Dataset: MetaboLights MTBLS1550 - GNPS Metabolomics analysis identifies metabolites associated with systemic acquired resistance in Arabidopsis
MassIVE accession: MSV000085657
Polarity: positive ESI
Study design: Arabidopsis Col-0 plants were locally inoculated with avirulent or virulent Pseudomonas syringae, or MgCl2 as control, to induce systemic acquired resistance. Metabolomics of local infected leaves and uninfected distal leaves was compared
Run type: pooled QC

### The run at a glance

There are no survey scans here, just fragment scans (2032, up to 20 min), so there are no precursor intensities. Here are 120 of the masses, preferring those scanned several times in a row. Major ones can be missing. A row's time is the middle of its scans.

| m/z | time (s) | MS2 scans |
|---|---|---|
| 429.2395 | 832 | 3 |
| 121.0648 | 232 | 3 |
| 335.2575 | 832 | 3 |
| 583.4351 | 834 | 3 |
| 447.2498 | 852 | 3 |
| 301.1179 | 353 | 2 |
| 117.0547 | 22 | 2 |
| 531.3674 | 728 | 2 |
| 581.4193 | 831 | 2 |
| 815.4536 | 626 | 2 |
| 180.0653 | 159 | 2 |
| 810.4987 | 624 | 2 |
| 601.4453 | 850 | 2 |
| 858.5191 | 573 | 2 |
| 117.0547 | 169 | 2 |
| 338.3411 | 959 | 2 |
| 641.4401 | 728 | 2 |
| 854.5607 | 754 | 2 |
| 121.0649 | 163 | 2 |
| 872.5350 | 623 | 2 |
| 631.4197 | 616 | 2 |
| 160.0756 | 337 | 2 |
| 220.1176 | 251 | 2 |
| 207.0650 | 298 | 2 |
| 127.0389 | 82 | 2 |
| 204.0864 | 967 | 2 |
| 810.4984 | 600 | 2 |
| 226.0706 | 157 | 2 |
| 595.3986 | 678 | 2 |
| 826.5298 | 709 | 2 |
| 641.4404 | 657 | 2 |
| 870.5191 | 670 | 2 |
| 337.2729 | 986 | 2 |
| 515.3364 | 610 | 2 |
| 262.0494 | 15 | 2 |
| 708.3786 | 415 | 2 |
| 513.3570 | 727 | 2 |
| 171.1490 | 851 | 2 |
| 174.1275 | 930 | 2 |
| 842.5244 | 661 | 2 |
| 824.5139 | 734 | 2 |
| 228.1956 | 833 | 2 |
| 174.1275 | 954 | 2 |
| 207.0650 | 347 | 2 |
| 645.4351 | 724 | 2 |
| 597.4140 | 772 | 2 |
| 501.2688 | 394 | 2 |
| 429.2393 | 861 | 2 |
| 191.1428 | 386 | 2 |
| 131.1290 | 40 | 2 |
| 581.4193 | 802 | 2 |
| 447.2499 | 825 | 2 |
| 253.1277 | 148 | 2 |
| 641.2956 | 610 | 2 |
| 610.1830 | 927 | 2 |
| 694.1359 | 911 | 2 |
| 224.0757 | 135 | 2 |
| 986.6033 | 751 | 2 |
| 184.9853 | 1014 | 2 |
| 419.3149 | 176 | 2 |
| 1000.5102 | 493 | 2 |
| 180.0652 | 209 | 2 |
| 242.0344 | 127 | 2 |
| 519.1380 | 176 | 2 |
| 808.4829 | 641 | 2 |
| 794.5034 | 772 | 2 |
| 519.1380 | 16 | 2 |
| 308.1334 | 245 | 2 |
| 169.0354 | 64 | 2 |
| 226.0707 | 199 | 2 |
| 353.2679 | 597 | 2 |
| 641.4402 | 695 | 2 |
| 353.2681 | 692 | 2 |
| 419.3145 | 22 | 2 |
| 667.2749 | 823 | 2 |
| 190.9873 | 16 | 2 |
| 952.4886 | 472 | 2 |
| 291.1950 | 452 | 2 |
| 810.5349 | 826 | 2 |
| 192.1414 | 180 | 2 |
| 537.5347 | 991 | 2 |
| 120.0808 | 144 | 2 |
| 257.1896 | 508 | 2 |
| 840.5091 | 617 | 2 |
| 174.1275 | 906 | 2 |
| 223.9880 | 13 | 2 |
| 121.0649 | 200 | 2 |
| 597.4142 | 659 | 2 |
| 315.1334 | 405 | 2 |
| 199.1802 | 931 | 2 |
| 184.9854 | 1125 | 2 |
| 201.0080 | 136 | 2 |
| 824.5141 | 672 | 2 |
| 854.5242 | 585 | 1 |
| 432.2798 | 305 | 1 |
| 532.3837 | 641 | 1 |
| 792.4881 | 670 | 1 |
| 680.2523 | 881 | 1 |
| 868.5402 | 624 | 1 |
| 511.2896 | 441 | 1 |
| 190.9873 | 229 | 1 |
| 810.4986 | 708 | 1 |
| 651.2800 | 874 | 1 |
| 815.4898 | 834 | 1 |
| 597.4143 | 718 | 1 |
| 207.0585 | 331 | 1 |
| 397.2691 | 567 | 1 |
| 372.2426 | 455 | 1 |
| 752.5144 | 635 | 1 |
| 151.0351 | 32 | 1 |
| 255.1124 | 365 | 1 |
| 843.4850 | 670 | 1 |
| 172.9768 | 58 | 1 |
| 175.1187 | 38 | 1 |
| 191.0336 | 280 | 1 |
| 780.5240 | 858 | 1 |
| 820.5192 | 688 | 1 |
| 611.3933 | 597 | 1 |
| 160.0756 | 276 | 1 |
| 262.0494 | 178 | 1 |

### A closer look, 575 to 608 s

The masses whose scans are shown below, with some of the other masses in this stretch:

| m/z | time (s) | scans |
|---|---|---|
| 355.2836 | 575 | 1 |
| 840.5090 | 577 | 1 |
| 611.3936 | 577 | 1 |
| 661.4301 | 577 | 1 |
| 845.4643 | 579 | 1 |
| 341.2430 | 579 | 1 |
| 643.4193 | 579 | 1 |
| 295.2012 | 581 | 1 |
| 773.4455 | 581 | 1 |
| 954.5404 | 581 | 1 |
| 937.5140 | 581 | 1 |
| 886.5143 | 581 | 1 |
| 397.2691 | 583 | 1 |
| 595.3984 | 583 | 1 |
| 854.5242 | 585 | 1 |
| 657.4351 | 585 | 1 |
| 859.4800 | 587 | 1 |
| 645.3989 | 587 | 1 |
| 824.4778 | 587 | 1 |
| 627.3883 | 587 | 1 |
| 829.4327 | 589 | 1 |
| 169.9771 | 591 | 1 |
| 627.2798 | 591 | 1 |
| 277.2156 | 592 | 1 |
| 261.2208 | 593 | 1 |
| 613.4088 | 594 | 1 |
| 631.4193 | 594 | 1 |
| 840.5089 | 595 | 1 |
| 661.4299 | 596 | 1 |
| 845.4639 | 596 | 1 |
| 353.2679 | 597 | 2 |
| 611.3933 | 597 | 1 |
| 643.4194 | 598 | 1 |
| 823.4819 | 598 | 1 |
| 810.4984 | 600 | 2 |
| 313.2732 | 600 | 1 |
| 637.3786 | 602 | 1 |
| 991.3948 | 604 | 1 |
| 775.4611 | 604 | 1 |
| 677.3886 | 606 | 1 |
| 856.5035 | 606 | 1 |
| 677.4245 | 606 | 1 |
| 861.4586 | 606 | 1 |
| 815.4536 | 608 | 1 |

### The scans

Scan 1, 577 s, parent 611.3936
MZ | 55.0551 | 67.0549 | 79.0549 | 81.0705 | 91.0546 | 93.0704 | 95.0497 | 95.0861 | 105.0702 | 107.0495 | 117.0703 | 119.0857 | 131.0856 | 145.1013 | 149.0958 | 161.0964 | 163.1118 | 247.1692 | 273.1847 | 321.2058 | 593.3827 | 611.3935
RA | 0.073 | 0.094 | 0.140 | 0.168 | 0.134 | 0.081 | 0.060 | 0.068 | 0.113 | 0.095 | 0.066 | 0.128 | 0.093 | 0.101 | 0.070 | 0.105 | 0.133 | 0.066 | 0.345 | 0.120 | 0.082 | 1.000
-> Ion formula probably C37H55O7+. Estimated probability 0.54.
Peaks:
- m/z 55.0551 C4H7+
- m/z 67.0549 C5H7+
- m/z 79.0549 C6H7+
- m/z 81.0705 C6H9+
- m/z 91.0546 C7H7+
- m/z 93.0704 C7H9+
- m/z 95.0497 C6H7O+
- m/z 95.0861 C7H11+
- m/z 105.0702 C8H9+
- m/z 107.0495 C7H7O+
- m/z 117.0703 C9H9+
- m/z 119.0857 C9H11+
- m/z 131.0856 C10H11+
- m/z 145.1013 C11H13+
- m/z 149.0958 C10H13O+
- m/z 161.0964 C11H13O+
- m/z 163.1118 C11H15O+
- m/z 247.1692 C16H23O2+
- m/z 273.1847 C18H25O2+
- m/z 321.2058 C19H29O4+
- m/z 611.3935 C37H55O7+ (precursor)

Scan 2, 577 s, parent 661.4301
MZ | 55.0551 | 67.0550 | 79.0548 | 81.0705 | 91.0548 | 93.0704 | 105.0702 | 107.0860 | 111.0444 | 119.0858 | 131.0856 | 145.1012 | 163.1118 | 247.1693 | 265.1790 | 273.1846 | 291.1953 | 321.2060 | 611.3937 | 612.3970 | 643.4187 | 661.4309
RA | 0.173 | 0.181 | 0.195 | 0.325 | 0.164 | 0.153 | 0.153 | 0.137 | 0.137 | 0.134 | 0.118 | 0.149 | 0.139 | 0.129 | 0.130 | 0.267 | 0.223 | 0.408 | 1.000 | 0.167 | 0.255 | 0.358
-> Ion formula probably C38H61O9+. Estimated probability 0.70.
Peaks:
- m/z 55.0551 C4H7+
- m/z 67.0550 C5H7+
- m/z 79.0548 C6H7+
- m/z 81.0705 C6H9+
- m/z 91.0548 C7H7+
- m/z 93.0704 C7H9+
- m/z 105.0702 C8H9+
- m/z 107.0860 C8H11+
- m/z 111.0444 C6H7O2+
- m/z 119.0858 C9H11+
- m/z 131.0856 C10H11+
- m/z 145.1012 C11H13+
- m/z 163.1118 C11H15O+
- m/z 247.1693 C16H23O2+
- m/z 273.1846 C18H25O2+
- m/z 291.1953 C18H27O3+
- m/z 321.2060 C19H29O4+
- m/z 611.3937 C37H55O7+
- m/z 661.4309 C38H61O9+ (precursor)

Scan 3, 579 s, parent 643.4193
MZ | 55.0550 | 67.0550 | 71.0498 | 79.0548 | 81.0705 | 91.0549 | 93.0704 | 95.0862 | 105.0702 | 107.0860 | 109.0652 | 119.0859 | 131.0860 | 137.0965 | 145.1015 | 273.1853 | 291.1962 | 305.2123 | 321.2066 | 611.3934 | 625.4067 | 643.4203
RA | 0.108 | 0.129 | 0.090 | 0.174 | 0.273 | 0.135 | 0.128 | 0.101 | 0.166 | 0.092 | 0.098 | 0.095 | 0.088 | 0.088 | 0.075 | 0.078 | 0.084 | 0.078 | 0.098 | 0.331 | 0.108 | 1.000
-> Ion formula C38H59O8+; adduct and structure open. Estimated probability 0.94.
Peaks:
- m/z 55.0550 C4H7+
- m/z 67.0550 C5H7+
- m/z 71.0498 C4H7O+
- m/z 79.0548 C6H7+
- m/z 81.0705 C6H9+
- m/z 91.0549 C7H7+
- m/z 93.0704 C7H9+
- m/z 95.0862 C7H11+
- m/z 105.0702 C8H9+
- m/z 107.0860 C8H11+
- m/z 109.0652 C7H9O+
- m/z 119.0859 C9H11+
- m/z 131.0860 C10H11+
- m/z 137.0965 C9H13O+
- m/z 145.1015 C11H13+
- m/z 273.1853 C18H25O2+
- m/z 291.1962 C18H27O3+
- m/z 305.2123 C19H29O3+
- m/z 321.2066 C19H29O4+
- m/z 611.3934 C37H55O7+ (CH4O lost)
- m/z 643.4203 C38H59O8+ (precursor)

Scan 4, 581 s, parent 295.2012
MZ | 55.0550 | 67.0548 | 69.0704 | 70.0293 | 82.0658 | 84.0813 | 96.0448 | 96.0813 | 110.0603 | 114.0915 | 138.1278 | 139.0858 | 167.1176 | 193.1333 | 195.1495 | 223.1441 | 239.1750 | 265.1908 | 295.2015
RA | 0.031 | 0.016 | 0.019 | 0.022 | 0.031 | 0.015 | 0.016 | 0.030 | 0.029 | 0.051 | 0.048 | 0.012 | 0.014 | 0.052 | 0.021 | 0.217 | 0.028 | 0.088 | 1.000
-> Ion C16H27N2O3+, likely [M+H]+ of C16H26N2O3; structure open. Estimated probability 0.90.
Peaks:
- m/z 55.0550 C4H7+
- m/z 67.0548 C5H7+
- m/z 69.0704 C5H9+
- m/z 70.0293 C3H4NO+
- m/z 82.0658 C5H8N+
- m/z 84.0813 C5H10N+
- m/z 96.0448 C5H6NO+
- m/z 96.0813 C6H10N+
- m/z 110.0603 C6H8NO+
- m/z 114.0915 C6H12NO+
- m/z 138.1278 C9H16N+
- m/z 167.1176 C9H15N2O+
- m/z 193.1333 C11H17N2O+
- m/z 195.1495 C11H19N2O+
- m/z 223.1441 C12H19N2O2+ (C4H8O lost)
- m/z 239.1750 C13H23N2O2+ (C3H4O lost)
- m/z 265.1908 C15H25N2O2+ (CH2O lost)
- m/z 295.2015 C16H27N2O3+ (precursor)

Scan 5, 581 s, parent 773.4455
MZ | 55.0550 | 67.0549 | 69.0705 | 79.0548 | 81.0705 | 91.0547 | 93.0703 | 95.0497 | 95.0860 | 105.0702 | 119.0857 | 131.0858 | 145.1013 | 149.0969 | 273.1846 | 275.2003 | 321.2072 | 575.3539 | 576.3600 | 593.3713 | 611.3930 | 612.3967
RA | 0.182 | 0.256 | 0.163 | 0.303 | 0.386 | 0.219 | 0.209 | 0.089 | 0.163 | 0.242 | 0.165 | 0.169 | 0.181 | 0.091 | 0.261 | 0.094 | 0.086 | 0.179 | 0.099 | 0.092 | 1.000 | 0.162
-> Small ions: 149.0969 C10H13O+, 145.1013 C11H13+, 131.0858 C10H11+, 119.0857 C9H11+, 105.0702 C8H9+, 95.0860 C7H11+, 95.0497 C6H7O+, 93.0703 C7H9+, 91.0547 C7H7+, 81.0705 C6H9+, 79.0548 C6H7+, 69.0705 C5H9+, 67.0549 C5H7+. Possible markers: 91.0547 (benzyl or tropylium). No formula scored well. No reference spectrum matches.

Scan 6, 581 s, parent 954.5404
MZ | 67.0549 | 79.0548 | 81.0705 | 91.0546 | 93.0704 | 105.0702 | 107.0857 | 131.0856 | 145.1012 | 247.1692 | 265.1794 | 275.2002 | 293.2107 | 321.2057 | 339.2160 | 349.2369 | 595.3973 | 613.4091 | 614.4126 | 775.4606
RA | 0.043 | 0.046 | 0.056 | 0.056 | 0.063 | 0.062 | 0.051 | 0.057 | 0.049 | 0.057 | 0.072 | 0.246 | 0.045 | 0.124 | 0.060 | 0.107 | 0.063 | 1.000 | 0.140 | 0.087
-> Ion C49H80NO17+, likely [M+NH4]+ of C49H76O17; structure open. Estimated probability 0.92.
Structure candidates for C49H76O17 [M+NH4]+, most likely first:
- 0.44 arabidopside C, CCC=CCC1C(=O)C=CC1CCCCCCCC(=O)OCC(COC1OC(COC2OC(CO)C(O)C(O)C2O)C(O)C(O)C1O)OC(=O)CCCCCC1C=CC(=O)C1CC=CCC
- 0.15 CCC=CCC1C(=O)C=CC1CCCCCCCC(=O)OC(COC(=O)CCCCCC1C=CC(=O)C1CC=CCC)COC1OC(COC2OC(CO)C(O)C(O)C2O)C(O)C(O)C1O
- 0.41 not listed
Peaks:
- m/z 67.0549 C5H7+
- m/z 79.0548 C6H7+
- m/z 81.0705 C6H9+
- m/z 91.0546 C7H7+
- m/z 93.0704 C7H9+
- m/z 105.0702 C8H9+
- m/z 107.0857 C8H11+
- m/z 131.0856 C10H11+
- m/z 145.1012 C11H13+
- m/z 247.1692 C16H23O2+
- m/z 265.1794 C16H25O3+
- m/z 275.2002 C18H27O2+
- m/z 321.2057 C19H29O4+
- m/z 349.2369 C21H33O4+
- m/z 613.4091 C37H57O7+

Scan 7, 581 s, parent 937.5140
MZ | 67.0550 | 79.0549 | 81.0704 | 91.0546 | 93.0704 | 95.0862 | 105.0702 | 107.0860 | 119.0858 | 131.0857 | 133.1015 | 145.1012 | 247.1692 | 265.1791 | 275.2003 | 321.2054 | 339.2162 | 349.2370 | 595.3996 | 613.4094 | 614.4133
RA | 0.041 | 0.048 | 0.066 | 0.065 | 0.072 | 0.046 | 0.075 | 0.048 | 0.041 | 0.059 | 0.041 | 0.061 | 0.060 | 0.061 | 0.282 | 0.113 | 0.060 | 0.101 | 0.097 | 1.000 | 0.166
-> Elutes with scan 6, and together they fit one molecule, C49H76O17, as [M+NH4]+ there and [M+H]+ here. [M+H]+ of C49H76O17; a weak lead is arabidopside C, CCC=CCC1C(=O)C=CC1CCCCCCCC(=O)OCC(COC1OC(COC2OC(CO)C(O)C(O)C2O)C(O)C(O)C1O)OC(=O)CCCCCC1C=CC(=O)C1CC=CCC or something close to it. Estimated probability 0.51.
Structure candidates for C49H76O17 [M+H]+, most likely first:
- 0.33 arabidopside C, CCC=CCC1C(=O)C=CC1CCCCCCCC(=O)OCC(COC1OC(COC2OC(CO)C(O)C(O)C2O)C(O)C(O)C1O)OC(=O)CCCCCC1C=CC(=O)C1CC=CCC
- 0.10 CCC=CCC1C(=O)C=CC1CCCCCCCC(=O)OC(COC(=O)CCCCCC1C=CC(=O)C1CC=CCC)COC1OC(COC2OC(CO)C(O)C(O)C2O)C(O)C(O)C1O
- 0.57 not listed
Peaks:
- m/z 67.0550 C5H7+
- m/z 79.0549 C6H7+
- m/z 81.0704 C6H9+
- m/z 91.0546 C7H7+
- m/z 93.0704 C7H9+
- m/z 95.0862 C7H11+
- m/z 105.0702 C8H9+
- m/z 107.0860 C8H11+
- m/z 119.0858 C9H11+
- m/z 131.0857 C10H11+
- m/z 133.1015 C10H13+
- m/z 145.1012 C11H13+
- m/z 247.1692 C16H23O2+
- m/z 275.2003 C18H27O2+
- m/z 339.2162 C19H31O5+
- m/z 349.2370 C21H33O4+
- m/z 595.3996 C37H55O6+
- m/z 613.4094 C37H57O7+

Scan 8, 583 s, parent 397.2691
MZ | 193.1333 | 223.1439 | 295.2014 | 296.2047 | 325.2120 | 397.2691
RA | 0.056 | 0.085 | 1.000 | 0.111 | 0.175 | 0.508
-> Ion C21H37N2O5+, likely [M+H]+ of C21H36N2O5; structure open. Estimated probability 0.76.
Peaks:
- m/z 193.1333 C11H17N2O+
- m/z 223.1439 C12H19N2O2+
- m/z 295.2014 C16H27N2O3+
- m/z 325.2120 C17H29N2O4+ (C4H8O lost)
- m/z 397.2691 C21H37N2O5+ (precursor)

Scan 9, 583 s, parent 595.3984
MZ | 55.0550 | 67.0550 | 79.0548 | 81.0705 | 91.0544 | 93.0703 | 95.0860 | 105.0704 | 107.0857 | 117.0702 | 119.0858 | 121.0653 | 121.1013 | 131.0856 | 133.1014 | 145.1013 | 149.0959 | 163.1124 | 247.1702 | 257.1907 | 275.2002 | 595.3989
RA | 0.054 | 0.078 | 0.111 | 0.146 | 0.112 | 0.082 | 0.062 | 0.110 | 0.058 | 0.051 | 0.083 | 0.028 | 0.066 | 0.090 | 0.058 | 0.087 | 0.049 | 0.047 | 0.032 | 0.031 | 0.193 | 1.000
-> Ion formula probably C37H55O6+. This scan alone may not settle the call. Estimated probability 0.82.
Peaks:
- m/z 55.0550 C4H7+
- m/z 67.0550 C5H7+
- m/z 79.0548 C6H7+
- m/z 81.0705 C6H9+
- m/z 91.0544 C7H7+
- m/z 93.0703 C7H9+
- m/z 95.0860 C7H11+
- m/z 105.0704 C8H9+
- m/z 107.0857 C8H11+
- m/z 117.0702 C9H9+
- m/z 119.0858 C9H11+
- m/z 121.0653 C8H9O+
- m/z 121.1013 C9H13+
- m/z 131.0856 C10H11+
- m/z 133.1014 C10H13+
- m/z 145.1013 C11H13+
- m/z 149.0959 C10H13O+
- m/z 163.1124 C11H15O+
- m/z 247.1702 C16H23O2+
- m/z 257.1907 C18H25O+
- m/z 275.2002 C18H27O2+
- m/z 595.3989 C37H55O6+ (precursor)

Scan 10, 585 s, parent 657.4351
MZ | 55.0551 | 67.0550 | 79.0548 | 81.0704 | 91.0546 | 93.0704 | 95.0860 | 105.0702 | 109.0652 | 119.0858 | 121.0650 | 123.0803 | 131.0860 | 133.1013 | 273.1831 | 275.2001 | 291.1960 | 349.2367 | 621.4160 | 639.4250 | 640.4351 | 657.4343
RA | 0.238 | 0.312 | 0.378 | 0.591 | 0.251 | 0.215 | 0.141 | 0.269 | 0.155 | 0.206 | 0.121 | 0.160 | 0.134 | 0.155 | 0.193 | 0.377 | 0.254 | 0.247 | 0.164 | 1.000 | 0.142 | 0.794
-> Ion formula C39H61O8+; adduct and structure open. Estimated probability 0.93.
Peaks:
- m/z 55.0551 C4H7+
- m/z 67.0550 C5H7+
- m/z 79.0548 C6H7+
- m/z 81.0704 C6H9+
- m/z 91.0546 C7H7+
- m/z 93.0704 C7H9+
- m/z 95.0860 C7H11+
- m/z 105.0702 C8H9+
- m/z 109.0652 C7H9O+
- m/z 119.0858 C9H11+
- m/z 121.0650 C8H9O+
- m/z 123.0803 C8H11O+
- m/z 131.0860 C10H11+
- m/z 133.1013 C10H13+
- m/z 275.2001 C18H27O2+
- m/z 291.1960 C18H27O3+
- m/z 621.4160 C39H57O6+ (2 H2O lost)
- m/z 639.4250 C39H59O7+ (H2O lost)
- m/z 640.4351 C39H60O7+•
- m/z 657.4343 C39H61O8+ (precursor)

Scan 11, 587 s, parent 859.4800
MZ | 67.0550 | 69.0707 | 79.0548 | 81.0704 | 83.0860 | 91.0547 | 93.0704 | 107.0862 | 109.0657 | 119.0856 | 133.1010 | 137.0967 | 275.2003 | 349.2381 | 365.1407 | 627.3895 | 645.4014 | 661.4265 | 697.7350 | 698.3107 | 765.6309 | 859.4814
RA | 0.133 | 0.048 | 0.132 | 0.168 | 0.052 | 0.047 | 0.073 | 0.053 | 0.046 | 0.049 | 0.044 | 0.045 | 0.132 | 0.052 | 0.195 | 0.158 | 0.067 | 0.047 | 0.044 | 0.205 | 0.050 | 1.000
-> Small ions: 137.0967 C9H13O+, 133.1010 C10H13+, 119.0856 C9H11+, 107.0862 C8H11+, 93.0704 C7H9+, 91.0547 C7H7+, 83.0860 C6H11+, 81.0704 C6H9+, 79.0548 C6H7+. Possible markers: 91.0547 (benzyl or tropylium). No formula scored well. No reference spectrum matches.

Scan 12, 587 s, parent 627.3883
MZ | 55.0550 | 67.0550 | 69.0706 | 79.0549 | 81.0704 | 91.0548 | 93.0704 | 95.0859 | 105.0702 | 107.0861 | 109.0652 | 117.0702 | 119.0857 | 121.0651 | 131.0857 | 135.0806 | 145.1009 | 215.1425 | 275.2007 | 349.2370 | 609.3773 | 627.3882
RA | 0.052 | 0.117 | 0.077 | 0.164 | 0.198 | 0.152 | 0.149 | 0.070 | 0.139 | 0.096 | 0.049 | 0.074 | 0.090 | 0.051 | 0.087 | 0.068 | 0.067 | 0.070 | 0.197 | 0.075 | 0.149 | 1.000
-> Ion formula C37H55O8+; adduct and structure open. This ion alone may not settle the call. Estimated probability 0.93.
Peaks:
- m/z 55.0550 C4H7+
- m/z 67.0550 C5H7+
- m/z 69.0706 C5H9+
- m/z 79.0549 C6H7+
- m/z 81.0704 C6H9+
- m/z 91.0548 C7H7+
- m/z 93.0704 C7H9+
- m/z 95.0859 C7H11+
- m/z 105.0702 C8H9+
- m/z 107.0861 C8H11+
- m/z 109.0652 C7H9O+
- m/z 117.0702 C9H9+
- m/z 119.0857 C9H11+
- m/z 121.0651 C8H9O+
- m/z 131.0857 C10H11+
- m/z 135.0806 C9H11O+
- m/z 145.1009 C11H13+
- m/z 275.2007 C18H27O2+
- m/z 349.2370 C21H33O4+
- m/z 627.3882 C37H55O8+ (precursor)

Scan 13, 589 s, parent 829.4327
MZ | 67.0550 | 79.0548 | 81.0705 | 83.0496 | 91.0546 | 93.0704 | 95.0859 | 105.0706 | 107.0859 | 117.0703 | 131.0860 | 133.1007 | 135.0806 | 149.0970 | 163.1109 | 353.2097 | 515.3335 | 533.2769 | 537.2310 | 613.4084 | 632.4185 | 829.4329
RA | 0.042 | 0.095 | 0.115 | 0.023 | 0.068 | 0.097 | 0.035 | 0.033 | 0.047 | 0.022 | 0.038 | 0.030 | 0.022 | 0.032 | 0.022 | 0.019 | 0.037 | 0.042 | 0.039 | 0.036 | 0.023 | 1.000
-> Ion C43H66NaO14+, likely [M+Na]+ of C43H66O14; structure open. This ion alone may not settle the call. Estimated probability 0.72.
Peaks:
- m/z 67.0550 C5H7+
- m/z 79.0548 C6H7+
- m/z 81.0705 C6H9+
- m/z 83.0496 C5H7O+
- m/z 91.0546 C7H7+
- m/z 93.0704 C7H9+
- m/z 95.0859 C7H11+
- m/z 105.0706 C8H9+
- m/z 107.0859 C8H11+
- m/z 117.0703 C9H9+
- m/z 131.0860 C10H11+
- m/z 133.1007 C10H13+
- m/z 135.0806 C9H11O+
- m/z 149.0970 C10H13O+
- m/z 353.2097 C21H30NaO3+
- m/z 533.2769 C29H41O9+
- m/z 537.2310 C25H38NaO11+
- m/z 613.4084 C35H58NaO7+
- m/z 829.4329 C43H66NaO14+ (precursor)

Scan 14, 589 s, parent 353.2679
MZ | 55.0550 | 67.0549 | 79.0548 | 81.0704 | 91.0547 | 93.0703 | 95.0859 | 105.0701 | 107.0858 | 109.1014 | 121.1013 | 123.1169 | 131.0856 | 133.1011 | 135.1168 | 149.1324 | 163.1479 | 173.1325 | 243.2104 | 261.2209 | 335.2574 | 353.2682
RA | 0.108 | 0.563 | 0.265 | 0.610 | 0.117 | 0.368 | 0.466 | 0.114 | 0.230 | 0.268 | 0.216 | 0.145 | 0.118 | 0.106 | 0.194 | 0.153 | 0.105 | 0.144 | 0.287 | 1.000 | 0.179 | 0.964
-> Ion formula C21H37O4+; adduct and structure open. Estimated probability 1.00. Class: Fatty Acyls.
Peaks:
- m/z 55.0550 C4H7+
- m/z 67.0549 C5H7+
- m/z 79.0548 C6H7+
- m/z 81.0704 C6H9+
- m/z 91.0547 C7H7+
- m/z 93.0703 C7H9+
- m/z 95.0859 C7H11+
- m/z 105.0701 C8H9+
- m/z 107.0858 C8H11+
- m/z 109.1014 C8H13+
- m/z 121.1013 C9H13+
- m/z 123.1169 C9H15+
- m/z 131.0856 C10H11+
- m/z 133.1011 C10H13+
- m/z 135.1168 C10H15+
- m/z 149.1324 C11H17+
- m/z 163.1479 C12H19+
- m/z 173.1325 C13H17+
- m/z 243.2104 C18H27+
- m/z 261.2209 C18H29O+ (C3H8O3 lost)
- m/z 353.2682 C21H37O4+ (precursor)

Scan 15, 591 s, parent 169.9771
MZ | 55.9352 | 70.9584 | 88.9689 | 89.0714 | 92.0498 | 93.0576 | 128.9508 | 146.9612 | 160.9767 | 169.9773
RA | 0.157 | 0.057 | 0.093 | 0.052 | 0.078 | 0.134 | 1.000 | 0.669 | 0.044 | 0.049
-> Likely inorganic or metal-containing ion. Estimated probability 0.80.

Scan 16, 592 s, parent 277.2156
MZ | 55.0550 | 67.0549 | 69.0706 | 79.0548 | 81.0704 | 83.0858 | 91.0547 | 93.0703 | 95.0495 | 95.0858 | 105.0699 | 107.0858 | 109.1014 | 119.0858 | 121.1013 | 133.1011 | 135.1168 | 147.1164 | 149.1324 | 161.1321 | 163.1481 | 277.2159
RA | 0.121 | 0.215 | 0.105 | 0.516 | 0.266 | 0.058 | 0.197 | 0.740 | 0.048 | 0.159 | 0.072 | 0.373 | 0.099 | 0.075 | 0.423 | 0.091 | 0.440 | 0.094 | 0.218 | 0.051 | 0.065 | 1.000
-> Ion formula C18H29O2+; adduct and structure open. Estimated probability 1.00.
Peaks:
- m/z 55.0550 C4H7+
- m/z 67.0549 C5H7+
- m/z 69.0706 C5H9+
- m/z 79.0548 C6H7+
- m/z 81.0704 C6H9+
- m/z 83.0858 C6H11+
- m/z 91.0547 C7H7+
- m/z 93.0703 C7H9+
- m/z 95.0495 C6H7O+
- m/z 95.0858 C7H11+
- m/z 105.0699 C8H9+
- m/z 107.0858 C8H11+
- m/z 109.1014 C8H13+
- m/z 119.0858 C9H11+
- m/z 121.1013 C9H13+
- m/z 133.1011 C10H13+
- m/z 135.1168 C10H15+
- m/z 147.1164 C11H15+
- m/z 149.1324 C11H17+
- m/z 161.1321 C12H17+
- m/z 163.1481 C12H19+
- m/z 277.2159 C18H29O2+ (precursor)

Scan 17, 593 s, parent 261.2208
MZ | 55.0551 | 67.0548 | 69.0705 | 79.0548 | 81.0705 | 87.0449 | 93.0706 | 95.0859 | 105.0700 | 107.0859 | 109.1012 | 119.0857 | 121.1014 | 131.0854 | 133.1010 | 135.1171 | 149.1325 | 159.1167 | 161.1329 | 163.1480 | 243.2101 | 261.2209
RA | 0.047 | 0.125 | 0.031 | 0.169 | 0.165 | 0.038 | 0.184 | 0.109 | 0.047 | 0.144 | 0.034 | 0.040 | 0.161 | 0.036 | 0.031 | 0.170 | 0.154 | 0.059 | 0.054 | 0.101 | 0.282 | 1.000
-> Ion formula C18H29O+; adduct and structure open. Estimated probability 1.00. Class: Fatty Acyls.
Peaks:
- m/z 55.0551 C4H7+
- m/z 67.0548 C5H7+
- m/z 69.0705 C5H9+
- m/z 79.0548 C6H7+
- m/z 81.0705 C6H9+
- m/z 93.0706 C7H9+
- m/z 95.0859 C7H11+
- m/z 105.0700 C8H9+
- m/z 107.0859 C8H11+
- m/z 109.1012 C8H13+
- m/z 119.0857 C9H11+
- m/z 121.1014 C9H13+
- m/z 131.0854 C10H11+
- m/z 133.1010 C10H13+
- m/z 135.1171 C10H15+
- m/z 149.1325 C11H17+
- m/z 159.1167 C12H15+
- m/z 161.1329 C12H17+
- m/z 163.1480 C12H19+ (C6H10O lost)
- m/z 261.2209 C18H29O+ (precursor)

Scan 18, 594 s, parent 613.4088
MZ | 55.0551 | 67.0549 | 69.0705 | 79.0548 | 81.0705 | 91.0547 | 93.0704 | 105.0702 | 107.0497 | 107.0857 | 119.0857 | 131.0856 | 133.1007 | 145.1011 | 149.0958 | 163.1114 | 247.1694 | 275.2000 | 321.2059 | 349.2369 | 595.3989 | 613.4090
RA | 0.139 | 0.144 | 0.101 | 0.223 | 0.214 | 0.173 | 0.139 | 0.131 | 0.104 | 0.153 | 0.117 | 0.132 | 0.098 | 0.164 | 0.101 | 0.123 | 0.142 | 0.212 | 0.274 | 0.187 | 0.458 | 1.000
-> Ion formula probably C37H57O7+. This ion alone may not settle the call. Estimated probability 0.70.
Peaks:
- m/z 55.0551 C4H7+
- m/z 67.0549 C5H7+
- m/z 69.0705 C5H9+
- m/z 79.0548 C6H7+
- m/z 81.0705 C6H9+
- m/z 91.0547 C7H7+
- m/z 93.0704 C7H9+
- m/z 105.0702 C8H9+
- m/z 107.0497 C7H7O+
- m/z 107.0857 C8H11+
- m/z 119.0857 C9H11+
- m/z 131.0856 C10H11+
- m/z 133.1007 C10H13+
- m/z 145.1011 C11H13+
- m/z 149.0958 C10H13O+
- m/z 163.1114 C11H15O+
- m/z 247.1694 C16H23O2+
- m/z 321.2059 C19H29O4+
- m/z 349.2369 C21H33O4+
- m/z 595.3989 C37H55O6+ (H2O lost)
- m/z 613.4090 C37H57O7+ (precursor)

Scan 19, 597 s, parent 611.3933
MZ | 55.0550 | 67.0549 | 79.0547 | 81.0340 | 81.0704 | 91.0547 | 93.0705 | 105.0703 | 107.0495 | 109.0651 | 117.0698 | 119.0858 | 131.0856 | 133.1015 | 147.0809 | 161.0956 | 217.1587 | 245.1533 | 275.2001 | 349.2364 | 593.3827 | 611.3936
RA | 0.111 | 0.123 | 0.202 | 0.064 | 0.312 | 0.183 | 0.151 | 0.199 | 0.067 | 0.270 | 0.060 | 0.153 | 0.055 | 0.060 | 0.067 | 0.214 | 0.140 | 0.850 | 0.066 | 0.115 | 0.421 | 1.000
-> Ion formula probably C37H55O7+. Estimated probability 0.54.
Peaks:
- m/z 55.0550 C4H7+
- m/z 67.0549 C5H7+
- m/z 79.0547 C6H7+
- m/z 81.0340 C5H5O+
- m/z 81.0704 C6H9+
- m/z 91.0547 C7H7+
- m/z 93.0705 C7H9+
- m/z 105.0703 C8H9+
- m/z 107.0495 C7H7O+
- m/z 109.0651 C7H9O+
- m/z 117.0698 C9H9+
- m/z 119.0858 C9H11+
- m/z 131.0856 C10H11+
- m/z 133.1015 C10H13+
- m/z 147.0809 C10H11O+
- m/z 161.0956 C11H13O+
- m/z 217.1587 C15H21O+
- m/z 245.1533 C16H21O2+
- m/z 275.2001 C18H27O2+
- m/z 611.3936 C37H55O7+ (precursor)

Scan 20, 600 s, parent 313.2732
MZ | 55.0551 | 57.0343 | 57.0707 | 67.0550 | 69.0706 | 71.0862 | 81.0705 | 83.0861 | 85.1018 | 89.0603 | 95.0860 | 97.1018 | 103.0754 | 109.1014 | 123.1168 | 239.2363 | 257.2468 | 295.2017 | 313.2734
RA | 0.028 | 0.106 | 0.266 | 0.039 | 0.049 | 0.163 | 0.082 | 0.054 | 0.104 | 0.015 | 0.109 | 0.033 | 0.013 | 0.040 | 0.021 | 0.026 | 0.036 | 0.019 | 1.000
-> Lipid MG 16:0 (C19H38O4, [M+H-H2O]+); chains and positions are not fixed. Estimated probability 0.92.
Peaks:
- m/z 55.0551 C4H7+
- m/z 57.0343 C3H5O+
- m/z 57.0707 C4H9+
- m/z 67.0550 C5H7+
- m/z 69.0706 C5H9+
- m/z 71.0862 C5H11+
- m/z 81.0705 C6H9+
- m/z 83.0861 C6H11+
- m/z 85.1018 C6H13+
- m/z 95.0860 C7H11+
- m/z 97.1018 C7H13+
- m/z 103.0754 C5H11O2+
- m/z 109.1014 C8H13+
- m/z 123.1168 C9H15+
- m/z 313.2734 C19H37O3+ (precursor)

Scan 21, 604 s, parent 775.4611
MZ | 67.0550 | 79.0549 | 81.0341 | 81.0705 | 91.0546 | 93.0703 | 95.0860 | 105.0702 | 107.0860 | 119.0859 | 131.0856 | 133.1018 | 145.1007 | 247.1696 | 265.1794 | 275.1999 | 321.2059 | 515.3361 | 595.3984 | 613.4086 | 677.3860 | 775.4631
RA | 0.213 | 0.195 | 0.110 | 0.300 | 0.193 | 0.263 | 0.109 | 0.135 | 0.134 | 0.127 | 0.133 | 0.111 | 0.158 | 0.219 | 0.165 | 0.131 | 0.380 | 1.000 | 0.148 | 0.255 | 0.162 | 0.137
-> Precursor loses C6H12O6 to 595.3984. Small ions: 133.1018 C10H13+, 131.0856 C10H11+, 119.0859 C9H11+, 107.0860 C8H11+, 105.0702 C8H9+, 95.0860 C7H11+, 93.0703 C7H9+, 91.0546 C7H7+, 81.0705 C6H9+, 81.0341 C5H5O+, 79.0549 C6H7+. Possible markers: 91.0546 (benzyl or tropylium). No formula scored well. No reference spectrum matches.

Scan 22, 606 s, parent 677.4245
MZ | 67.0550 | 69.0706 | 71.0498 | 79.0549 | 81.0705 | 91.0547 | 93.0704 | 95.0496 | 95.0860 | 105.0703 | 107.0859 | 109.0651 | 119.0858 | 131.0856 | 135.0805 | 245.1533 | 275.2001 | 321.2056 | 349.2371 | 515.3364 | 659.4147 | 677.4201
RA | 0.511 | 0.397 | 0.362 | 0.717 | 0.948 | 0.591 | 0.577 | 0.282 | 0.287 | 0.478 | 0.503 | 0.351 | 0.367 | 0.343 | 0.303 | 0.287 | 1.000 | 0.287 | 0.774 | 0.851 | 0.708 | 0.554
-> Precursor loses H2O to 659.4147. Small ions: 135.0805 C9H11O+, 131.0856 C10H11+, 119.0858 C9H11+, 109.0651 C7H9O+, 107.0859 C8H11+, 105.0703 C8H9+, 95.0860 C7H11+, 95.0496 C6H7O+, 93.0704 C7H9+, 91.0547 C7H7+, 81.0705 C6H9+, 79.0549 C6H7+, 71.0498 C4H7O+. Possible markers: 91.0547 (benzyl or tropylium). No formula scored well. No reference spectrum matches.

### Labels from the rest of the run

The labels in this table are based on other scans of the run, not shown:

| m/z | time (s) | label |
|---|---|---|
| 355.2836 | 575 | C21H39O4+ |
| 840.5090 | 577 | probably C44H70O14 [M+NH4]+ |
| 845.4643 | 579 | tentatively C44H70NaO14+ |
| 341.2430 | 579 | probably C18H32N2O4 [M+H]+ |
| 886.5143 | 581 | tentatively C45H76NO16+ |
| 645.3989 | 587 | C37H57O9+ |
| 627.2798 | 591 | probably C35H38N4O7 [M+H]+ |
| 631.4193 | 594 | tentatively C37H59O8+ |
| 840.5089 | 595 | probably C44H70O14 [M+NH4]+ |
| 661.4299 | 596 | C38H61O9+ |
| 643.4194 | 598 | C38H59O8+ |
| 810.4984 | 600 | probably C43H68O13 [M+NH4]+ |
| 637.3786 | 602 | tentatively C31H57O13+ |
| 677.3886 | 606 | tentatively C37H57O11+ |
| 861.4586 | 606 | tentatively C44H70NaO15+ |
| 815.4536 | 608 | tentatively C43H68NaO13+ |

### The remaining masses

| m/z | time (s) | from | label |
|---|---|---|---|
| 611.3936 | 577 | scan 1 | tentatively C37H55O7+ |
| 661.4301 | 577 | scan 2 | tentatively C38H61O9+ |
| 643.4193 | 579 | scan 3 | C38H59O8+ |
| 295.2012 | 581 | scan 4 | probably C16H26N2O3 [M+H]+ |
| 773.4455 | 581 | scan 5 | no label |
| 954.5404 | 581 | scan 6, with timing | probably [M+NH4]+ of the molecule that gives 937.5140 (tentatively arabidopside C or an isomer) |
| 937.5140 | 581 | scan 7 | tentatively arabidopside C or an isomer, C49H76O17 [M+H]+ |
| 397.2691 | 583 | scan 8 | probably C21H36N2O5 [M+H]+ |
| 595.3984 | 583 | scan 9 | tentatively C37H55O6+ |
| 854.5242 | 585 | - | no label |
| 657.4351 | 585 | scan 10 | C39H61O8+ |
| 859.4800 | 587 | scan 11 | no label |
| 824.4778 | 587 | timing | probably [M+NH4]+ of the molecule that gives 829.4327 (C43H66O14) |
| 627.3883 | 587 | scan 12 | probably C37H55O8+ |
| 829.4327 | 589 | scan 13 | probably C43H66O14 [M+Na]+ |
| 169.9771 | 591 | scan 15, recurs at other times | probably an inorganic or metal-containing ion (perhaps background, or a peak's tail) |
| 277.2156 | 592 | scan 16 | C18H29O2+ |
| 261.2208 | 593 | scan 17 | C18H29O+ |
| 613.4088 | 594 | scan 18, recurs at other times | tentatively C37H57O7+ (perhaps background, or a peak's tail) |
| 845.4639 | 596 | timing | probably [M+Na]+ of the molecule that gives 840.5089 (C44H70O14) |
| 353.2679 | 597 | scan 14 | C21H37O4+ |
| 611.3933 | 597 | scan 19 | tentatively C37H55O7+ |
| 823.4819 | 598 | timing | probably [M+H]+ of the molecule that gives 840.5089 (C44H70O14) |
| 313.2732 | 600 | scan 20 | MG 16:0, C19H38O4 [M+H-H2O]+ |
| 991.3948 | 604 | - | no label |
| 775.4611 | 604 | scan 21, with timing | probably [M+H-H2O]+ of the molecule that gives 810.4984 (C43H68O13) |
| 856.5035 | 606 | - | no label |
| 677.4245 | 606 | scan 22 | no label |

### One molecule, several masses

- At 581 s, 2 masses probably come from one molecule, tentatively arabidopside C or an isomer (C49H76O17): 937.5140 [M+H]+ and 954.5404 [M+NH4]+.
- At 589 s, 2 masses probably come from one molecule, C43H66O14: 829.4327 [M+Na]+ and 824.4778 [M+NH4]+.
- At 595 s, 3 masses probably come from one molecule, C44H70O14: 840.5089 [M+NH4]+, 823.4819 [M+H]+ and 845.4639 [M+Na]+.
- At 600 s, 2 masses probably come from one molecule, C43H68O13: 810.4984 [M+NH4]+ and 775.4611 [M+H-H2O]+.